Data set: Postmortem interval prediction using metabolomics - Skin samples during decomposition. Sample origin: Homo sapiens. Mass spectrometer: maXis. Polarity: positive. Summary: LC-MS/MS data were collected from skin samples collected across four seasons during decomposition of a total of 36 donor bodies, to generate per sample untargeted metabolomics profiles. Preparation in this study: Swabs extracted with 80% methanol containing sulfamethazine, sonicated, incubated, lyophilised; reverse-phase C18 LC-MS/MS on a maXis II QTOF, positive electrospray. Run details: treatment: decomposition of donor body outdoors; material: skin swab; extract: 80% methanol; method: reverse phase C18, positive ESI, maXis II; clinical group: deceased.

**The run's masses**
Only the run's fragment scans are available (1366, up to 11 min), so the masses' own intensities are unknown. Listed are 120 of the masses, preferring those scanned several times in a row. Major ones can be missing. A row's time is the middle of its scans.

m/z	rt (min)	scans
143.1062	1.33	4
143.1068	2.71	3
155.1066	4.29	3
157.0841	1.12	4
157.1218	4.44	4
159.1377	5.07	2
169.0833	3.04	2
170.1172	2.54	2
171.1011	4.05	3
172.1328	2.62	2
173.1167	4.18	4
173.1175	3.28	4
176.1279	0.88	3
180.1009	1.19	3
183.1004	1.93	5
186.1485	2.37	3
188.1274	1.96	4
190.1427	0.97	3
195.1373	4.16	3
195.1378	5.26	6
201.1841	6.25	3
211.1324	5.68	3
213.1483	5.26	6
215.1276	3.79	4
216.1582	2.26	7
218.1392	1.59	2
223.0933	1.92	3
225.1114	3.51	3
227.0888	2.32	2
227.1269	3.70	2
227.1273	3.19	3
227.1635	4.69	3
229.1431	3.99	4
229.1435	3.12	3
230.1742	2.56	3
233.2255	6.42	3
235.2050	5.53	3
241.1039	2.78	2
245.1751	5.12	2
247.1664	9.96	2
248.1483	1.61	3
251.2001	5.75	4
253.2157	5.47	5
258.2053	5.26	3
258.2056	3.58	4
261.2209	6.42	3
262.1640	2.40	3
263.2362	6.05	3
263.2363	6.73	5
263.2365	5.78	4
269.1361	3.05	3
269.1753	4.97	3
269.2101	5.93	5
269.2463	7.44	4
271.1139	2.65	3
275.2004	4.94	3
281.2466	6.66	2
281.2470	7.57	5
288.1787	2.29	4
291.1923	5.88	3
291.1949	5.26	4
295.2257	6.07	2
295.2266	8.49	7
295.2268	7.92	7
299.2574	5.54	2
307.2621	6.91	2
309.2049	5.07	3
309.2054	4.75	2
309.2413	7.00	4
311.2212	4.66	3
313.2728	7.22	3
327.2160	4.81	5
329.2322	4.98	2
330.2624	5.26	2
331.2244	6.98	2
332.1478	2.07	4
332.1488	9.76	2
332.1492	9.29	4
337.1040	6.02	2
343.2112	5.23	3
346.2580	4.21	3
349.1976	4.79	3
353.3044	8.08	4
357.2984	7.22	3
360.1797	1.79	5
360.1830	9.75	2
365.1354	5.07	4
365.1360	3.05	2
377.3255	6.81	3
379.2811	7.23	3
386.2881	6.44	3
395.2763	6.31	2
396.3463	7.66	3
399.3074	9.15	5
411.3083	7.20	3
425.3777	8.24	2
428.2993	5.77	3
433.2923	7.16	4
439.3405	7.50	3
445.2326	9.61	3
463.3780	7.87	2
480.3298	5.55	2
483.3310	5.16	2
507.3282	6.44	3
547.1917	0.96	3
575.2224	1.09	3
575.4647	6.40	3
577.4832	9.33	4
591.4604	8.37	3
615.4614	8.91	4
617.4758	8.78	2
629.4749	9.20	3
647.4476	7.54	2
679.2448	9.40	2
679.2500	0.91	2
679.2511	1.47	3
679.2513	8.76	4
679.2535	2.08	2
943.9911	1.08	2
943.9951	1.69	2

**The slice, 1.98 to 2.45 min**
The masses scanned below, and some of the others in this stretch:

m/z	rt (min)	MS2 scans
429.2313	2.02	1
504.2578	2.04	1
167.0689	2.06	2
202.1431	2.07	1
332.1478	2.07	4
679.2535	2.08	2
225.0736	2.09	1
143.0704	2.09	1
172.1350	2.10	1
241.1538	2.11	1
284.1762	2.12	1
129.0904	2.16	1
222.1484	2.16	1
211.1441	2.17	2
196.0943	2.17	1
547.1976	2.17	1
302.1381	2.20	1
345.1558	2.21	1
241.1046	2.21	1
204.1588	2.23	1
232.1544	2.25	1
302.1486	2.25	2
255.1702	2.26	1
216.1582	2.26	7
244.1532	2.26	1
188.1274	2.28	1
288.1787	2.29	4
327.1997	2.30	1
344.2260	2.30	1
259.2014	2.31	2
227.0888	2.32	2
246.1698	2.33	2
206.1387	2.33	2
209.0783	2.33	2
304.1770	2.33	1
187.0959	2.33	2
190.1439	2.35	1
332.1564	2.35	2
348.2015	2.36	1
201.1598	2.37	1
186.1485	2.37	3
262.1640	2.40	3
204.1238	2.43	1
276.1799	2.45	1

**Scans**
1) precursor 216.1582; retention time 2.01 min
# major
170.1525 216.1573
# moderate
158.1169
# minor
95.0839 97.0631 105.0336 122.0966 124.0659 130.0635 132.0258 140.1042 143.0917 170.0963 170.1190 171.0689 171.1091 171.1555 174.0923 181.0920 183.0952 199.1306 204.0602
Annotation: Ion formula C11H22NO3+; adduct and structure open. Estimated probability 0.96. Class: Carboxylic acids and derivatives.
Assigned peaks: 95.0839 = C7H11+; 97.0631 = C6H9O+; 105.0336 = C7H5O+; 122.0966 = C8H12N+; 158.1169 = C8H16NO2+ loss of C3H6O; 170.1190 = C9H16NO2+ loss of C2H6O; 170.1525 = C10H20NO+ loss of CH2O2; 216.1573 = C11H22NO3+ (precursor)

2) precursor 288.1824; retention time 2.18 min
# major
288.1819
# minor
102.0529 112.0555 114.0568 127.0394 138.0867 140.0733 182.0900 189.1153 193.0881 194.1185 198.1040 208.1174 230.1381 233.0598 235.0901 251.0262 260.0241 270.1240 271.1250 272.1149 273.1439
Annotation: Tentative composition C14H26NO5+. A better scan would help confirm this.

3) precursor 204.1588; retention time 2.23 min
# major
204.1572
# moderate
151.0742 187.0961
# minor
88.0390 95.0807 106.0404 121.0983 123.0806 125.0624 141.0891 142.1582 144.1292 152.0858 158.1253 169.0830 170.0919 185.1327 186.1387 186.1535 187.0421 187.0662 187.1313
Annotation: Tentative composition C10H22NO3+.

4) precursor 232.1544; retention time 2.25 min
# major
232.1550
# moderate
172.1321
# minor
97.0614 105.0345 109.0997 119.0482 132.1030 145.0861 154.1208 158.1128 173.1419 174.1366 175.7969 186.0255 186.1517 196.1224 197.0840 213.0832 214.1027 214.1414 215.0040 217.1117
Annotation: Ion formula C11H22NO4+; adduct and structure open. Estimated probability 0.95.
Assigned peaks: 105.0345 = C7H5O+; 109.0997 = C8H13+; 119.0482 = C8H7O+; 132.1030 = C6H14NO2+; 145.0861 = C7H13O3+ loss of C4H9NO; 172.1321 = C9H18NO2+ loss of C2H4O2; 232.1550 = C11H22NO4+ (precursor)

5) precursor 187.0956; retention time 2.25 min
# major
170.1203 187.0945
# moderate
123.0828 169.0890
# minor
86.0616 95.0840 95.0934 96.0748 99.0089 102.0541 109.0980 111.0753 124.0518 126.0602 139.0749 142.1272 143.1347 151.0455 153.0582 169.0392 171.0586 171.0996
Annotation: Tentative composition C9H15O4+. A better scan would help confirm this. Much of the strong signal is not assigned to this ion.

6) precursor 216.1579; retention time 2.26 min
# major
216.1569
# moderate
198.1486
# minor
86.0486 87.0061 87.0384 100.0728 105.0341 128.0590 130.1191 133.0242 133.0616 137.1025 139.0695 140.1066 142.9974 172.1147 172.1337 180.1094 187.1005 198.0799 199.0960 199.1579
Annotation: Ion C11H22NO3+, likely [M+H]+ of C11H21NO3; structure open. Estimated probability 0.78.
Assigned peaks: 87.0061 = C3H3O3+; 105.0341 = C7H5O+; 140.1066 = C8H14NO+ loss of C3H8O2; 172.1337 = C9H18NO2+ loss of C2H4O; 198.1486 = C11H20NO2+ loss of H2O

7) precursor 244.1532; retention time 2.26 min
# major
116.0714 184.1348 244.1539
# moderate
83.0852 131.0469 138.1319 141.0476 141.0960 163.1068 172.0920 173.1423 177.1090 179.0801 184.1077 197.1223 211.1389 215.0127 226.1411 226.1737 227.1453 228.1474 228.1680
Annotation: Tentative composition C12H22NO4+.

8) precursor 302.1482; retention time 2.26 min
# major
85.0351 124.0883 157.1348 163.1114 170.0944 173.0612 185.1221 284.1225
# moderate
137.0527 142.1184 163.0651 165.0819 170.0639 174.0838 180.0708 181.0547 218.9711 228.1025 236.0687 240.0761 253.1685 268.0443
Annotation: Tentative composition C16H20N3O3+. A better scan would help confirm this.

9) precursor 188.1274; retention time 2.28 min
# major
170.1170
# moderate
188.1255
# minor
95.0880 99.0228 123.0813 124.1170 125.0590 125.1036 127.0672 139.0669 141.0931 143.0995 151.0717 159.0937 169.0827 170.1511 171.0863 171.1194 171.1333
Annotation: Tentative composition C9H18NO3+. Estimated probability 0.85.
Ranked candidates for C9H17NO3 [M+H]+: Hyacinthacine A4, CC1CCC2C(O)C(O)C(CO)N12 30%; 2,2-bis(hydroxymethyl)-1-azabicyclo[2.2.2]octan-3-ol, OCC1(CO)C(O)C2CCN1CC2 5%; 8-methyl-2,3,5,6,7,8a-hexahydro-1H-indolizine-1,2,8-triol, CC1(O)CCCN2CC(O)C(O)C21 5%; none of these 60%
Assigned peaks: 123.0813 = C8H11O+; 125.0590 = C7H9O2+; 170.1170 = C9H16NO2+ loss of H2O

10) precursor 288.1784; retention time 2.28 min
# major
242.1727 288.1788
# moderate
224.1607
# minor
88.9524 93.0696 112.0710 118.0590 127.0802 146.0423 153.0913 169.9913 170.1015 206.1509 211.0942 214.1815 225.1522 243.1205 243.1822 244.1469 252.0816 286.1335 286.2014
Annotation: Ion C14H26NO5+, likely [M+H]+ of C14H25NO5; structure open. A better scan would help confirm this. Estimated probability 0.73.
Assigned peaks: 242.1727 = C13H24NO3+ loss of CH2O2; 288.1788 = C14H26NO5+ (precursor)

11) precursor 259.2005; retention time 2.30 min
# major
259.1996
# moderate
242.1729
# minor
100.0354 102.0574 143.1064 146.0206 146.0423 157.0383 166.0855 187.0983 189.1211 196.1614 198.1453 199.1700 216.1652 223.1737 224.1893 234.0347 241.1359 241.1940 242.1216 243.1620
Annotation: Tentative composition C13H27N2O3+.

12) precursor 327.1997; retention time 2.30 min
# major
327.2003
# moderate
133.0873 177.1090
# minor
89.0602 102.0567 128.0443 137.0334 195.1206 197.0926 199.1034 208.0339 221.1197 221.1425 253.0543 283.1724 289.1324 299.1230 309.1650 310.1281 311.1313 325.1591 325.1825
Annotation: Ion formula C14H31O8+; adduct and structure open.

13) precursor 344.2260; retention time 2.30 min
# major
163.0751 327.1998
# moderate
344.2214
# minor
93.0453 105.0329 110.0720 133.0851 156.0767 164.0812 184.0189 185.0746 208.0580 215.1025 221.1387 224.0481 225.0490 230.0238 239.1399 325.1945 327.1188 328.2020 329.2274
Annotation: [M+NH4]+ of C14H30O8, probably heptaethylene glycol, OCCOCCOCCOCCOCCOCCOCCO. Estimated probability 0.86.
Ranked candidates for C14H30O8 [M+NH4]+: heptaethylene glycol, OCCOCCOCCOCCOCCOCCOCCO 86%; none of these 14%
Assigned peaks: 105.0329 = C7H5O+; 133.0851 = C6H13O3+; 163.0751 = C10H11O2+; 327.1998 = C14H31O8+ loss of NH3

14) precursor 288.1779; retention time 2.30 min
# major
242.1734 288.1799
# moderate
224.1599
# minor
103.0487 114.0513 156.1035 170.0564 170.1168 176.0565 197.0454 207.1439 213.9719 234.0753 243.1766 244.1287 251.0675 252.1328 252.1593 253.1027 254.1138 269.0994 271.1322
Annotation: Ion C14H26NO5+, likely [M+H]+ of C14H25NO5; structure open. A better scan would help confirm this. Estimated probability 0.73.
Assigned peaks: 156.1035 = C8H14NO2+; 170.1168 = C9H16NO2+; 176.0565 = C6H10NO5+; 242.1734 = C13H24NO3+ loss of CH2O2; 252.1593 = C14H22NO3+ loss of 2 H2O; 288.1799 = C14H26NO5+ (precursor)

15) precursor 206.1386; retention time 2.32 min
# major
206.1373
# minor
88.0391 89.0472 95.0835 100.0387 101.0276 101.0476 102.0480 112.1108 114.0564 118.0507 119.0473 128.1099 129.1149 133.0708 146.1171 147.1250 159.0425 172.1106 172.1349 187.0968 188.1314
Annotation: Ion formula C9H20NO4+; adduct and structure open. Estimated probability 0.99.
Assigned peaks: 88.0391 = C3H6NO2+; 100.0387 = C4H6NO2+; 112.1108 = C7H14N+ loss of C2H6O4; 118.0507 = C4H8NO3+ loss of C5H12O; 146.1171 = C7H16NO2+ loss of C2H4O2; 206.1373 = C9H20NO4+ (precursor)

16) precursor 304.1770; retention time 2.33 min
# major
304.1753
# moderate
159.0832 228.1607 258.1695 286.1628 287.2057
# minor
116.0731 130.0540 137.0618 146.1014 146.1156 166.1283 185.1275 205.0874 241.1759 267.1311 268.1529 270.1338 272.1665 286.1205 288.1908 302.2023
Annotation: Tentative composition C14H26NO6+. This spectrum alone may not be enough to confirm it.

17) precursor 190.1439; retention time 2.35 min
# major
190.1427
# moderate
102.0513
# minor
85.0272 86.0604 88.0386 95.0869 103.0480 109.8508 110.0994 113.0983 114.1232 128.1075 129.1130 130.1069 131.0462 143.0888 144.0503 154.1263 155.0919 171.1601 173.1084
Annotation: Tentative composition C9H20NO3+. A better scan would help confirm this.

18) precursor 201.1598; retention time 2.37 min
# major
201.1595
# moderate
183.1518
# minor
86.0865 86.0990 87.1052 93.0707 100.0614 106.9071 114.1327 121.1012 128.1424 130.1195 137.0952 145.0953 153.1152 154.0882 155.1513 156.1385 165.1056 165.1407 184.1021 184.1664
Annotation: Tentative composition C10H21N2O2+. This spectrum alone may not be enough to confirm it.

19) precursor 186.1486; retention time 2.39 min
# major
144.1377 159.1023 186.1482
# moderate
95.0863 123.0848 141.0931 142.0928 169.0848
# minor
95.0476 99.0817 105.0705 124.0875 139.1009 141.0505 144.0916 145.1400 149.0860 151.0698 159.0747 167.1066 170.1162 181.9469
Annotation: Ion C10H20NO2+, likely [M+H]+ of C10H19NO2; structure open.

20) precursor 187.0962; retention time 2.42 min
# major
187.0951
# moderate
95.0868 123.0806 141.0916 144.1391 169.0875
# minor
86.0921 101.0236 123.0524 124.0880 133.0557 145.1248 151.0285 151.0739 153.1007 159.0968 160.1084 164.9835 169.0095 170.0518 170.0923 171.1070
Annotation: Ion C9H15O4+, likely [M+H]+ of C9H14O4; structure open. Estimated probability 0.87.
Assigned peaks: 95.0868 = C7H11+ loss of C2H4O4; 101.0236 = C4H5O3+ loss of C5H10O; 123.0806 = C8H11O+ loss of CH2O2 + H2O; 141.0916 = C8H13O2+ loss of CH2O2; 151.0739 = C9H11O2+ loss of 2 H2O; 169.0875 = C9H13O3+ loss of H2O; 187.0951 = C9H15O4+ (precursor)

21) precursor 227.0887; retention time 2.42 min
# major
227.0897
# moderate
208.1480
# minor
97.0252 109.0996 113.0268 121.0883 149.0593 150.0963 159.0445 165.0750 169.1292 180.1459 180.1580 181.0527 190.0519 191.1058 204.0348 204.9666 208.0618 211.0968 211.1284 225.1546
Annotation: Tentative composition C11H15O5+. A better scan would help confirm this.

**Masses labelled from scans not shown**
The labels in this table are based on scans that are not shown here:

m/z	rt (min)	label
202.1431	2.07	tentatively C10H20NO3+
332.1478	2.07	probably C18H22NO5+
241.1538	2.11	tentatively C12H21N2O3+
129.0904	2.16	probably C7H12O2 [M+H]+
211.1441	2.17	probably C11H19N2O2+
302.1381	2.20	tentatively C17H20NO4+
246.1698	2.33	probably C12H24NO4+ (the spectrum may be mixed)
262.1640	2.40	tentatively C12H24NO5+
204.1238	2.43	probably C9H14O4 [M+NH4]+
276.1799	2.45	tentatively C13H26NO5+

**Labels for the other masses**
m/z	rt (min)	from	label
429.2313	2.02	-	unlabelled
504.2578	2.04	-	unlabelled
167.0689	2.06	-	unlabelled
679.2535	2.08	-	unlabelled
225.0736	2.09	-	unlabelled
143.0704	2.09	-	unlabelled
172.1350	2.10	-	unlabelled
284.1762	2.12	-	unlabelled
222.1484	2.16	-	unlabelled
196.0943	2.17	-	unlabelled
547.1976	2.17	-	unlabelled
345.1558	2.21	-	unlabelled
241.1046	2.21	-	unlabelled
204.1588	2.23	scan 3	tentatively C10H22NO3+
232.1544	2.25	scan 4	C11H22NO4+
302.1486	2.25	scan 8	tentatively C16H20N3O3+
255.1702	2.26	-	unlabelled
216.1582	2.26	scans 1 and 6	probably C11H21NO3 [M+H]+
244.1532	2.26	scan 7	tentatively C12H22NO4+
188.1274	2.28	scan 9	tentatively C9H18NO3+
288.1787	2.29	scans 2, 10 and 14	probably C14H25NO5 [M+H]+
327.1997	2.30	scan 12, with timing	probably [M+H]+ of the molecule that gives 344.2260 (likely heptaethylene glycol), usually a lab contaminant
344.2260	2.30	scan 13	likely heptaethylene glycol, C14H30O8 [M+NH4]+, usually a lab contaminant
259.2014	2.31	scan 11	tentatively C13H27N2O3+
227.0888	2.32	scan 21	tentatively C11H15O5+
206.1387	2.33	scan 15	C9H20NO4+
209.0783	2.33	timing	probably [M+Na]+ of the molecule that gives 187.0959 (C9H14O4)
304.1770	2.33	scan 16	tentatively C14H26NO6+
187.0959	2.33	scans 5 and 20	probably C9H14O4 [M+H]+
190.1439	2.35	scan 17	tentatively C9H20NO3+
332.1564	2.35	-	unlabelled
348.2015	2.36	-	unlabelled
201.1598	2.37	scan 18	tentatively C10H21N2O2+
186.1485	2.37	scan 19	probably C10H19NO2 [M+H]+

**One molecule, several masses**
- At 2.30 min, 2 masses probably come from one molecule, likely heptaethylene glycol (C14H30O8), usually a lab contaminant: 344.2260 [M+NH4]+ and 327.1997 [M+H]+.
- At 2.33 min, 2 masses probably come from one molecule, C9H14O4: 187.0959 [M+H]+ and 209.0783 [M+Na]+.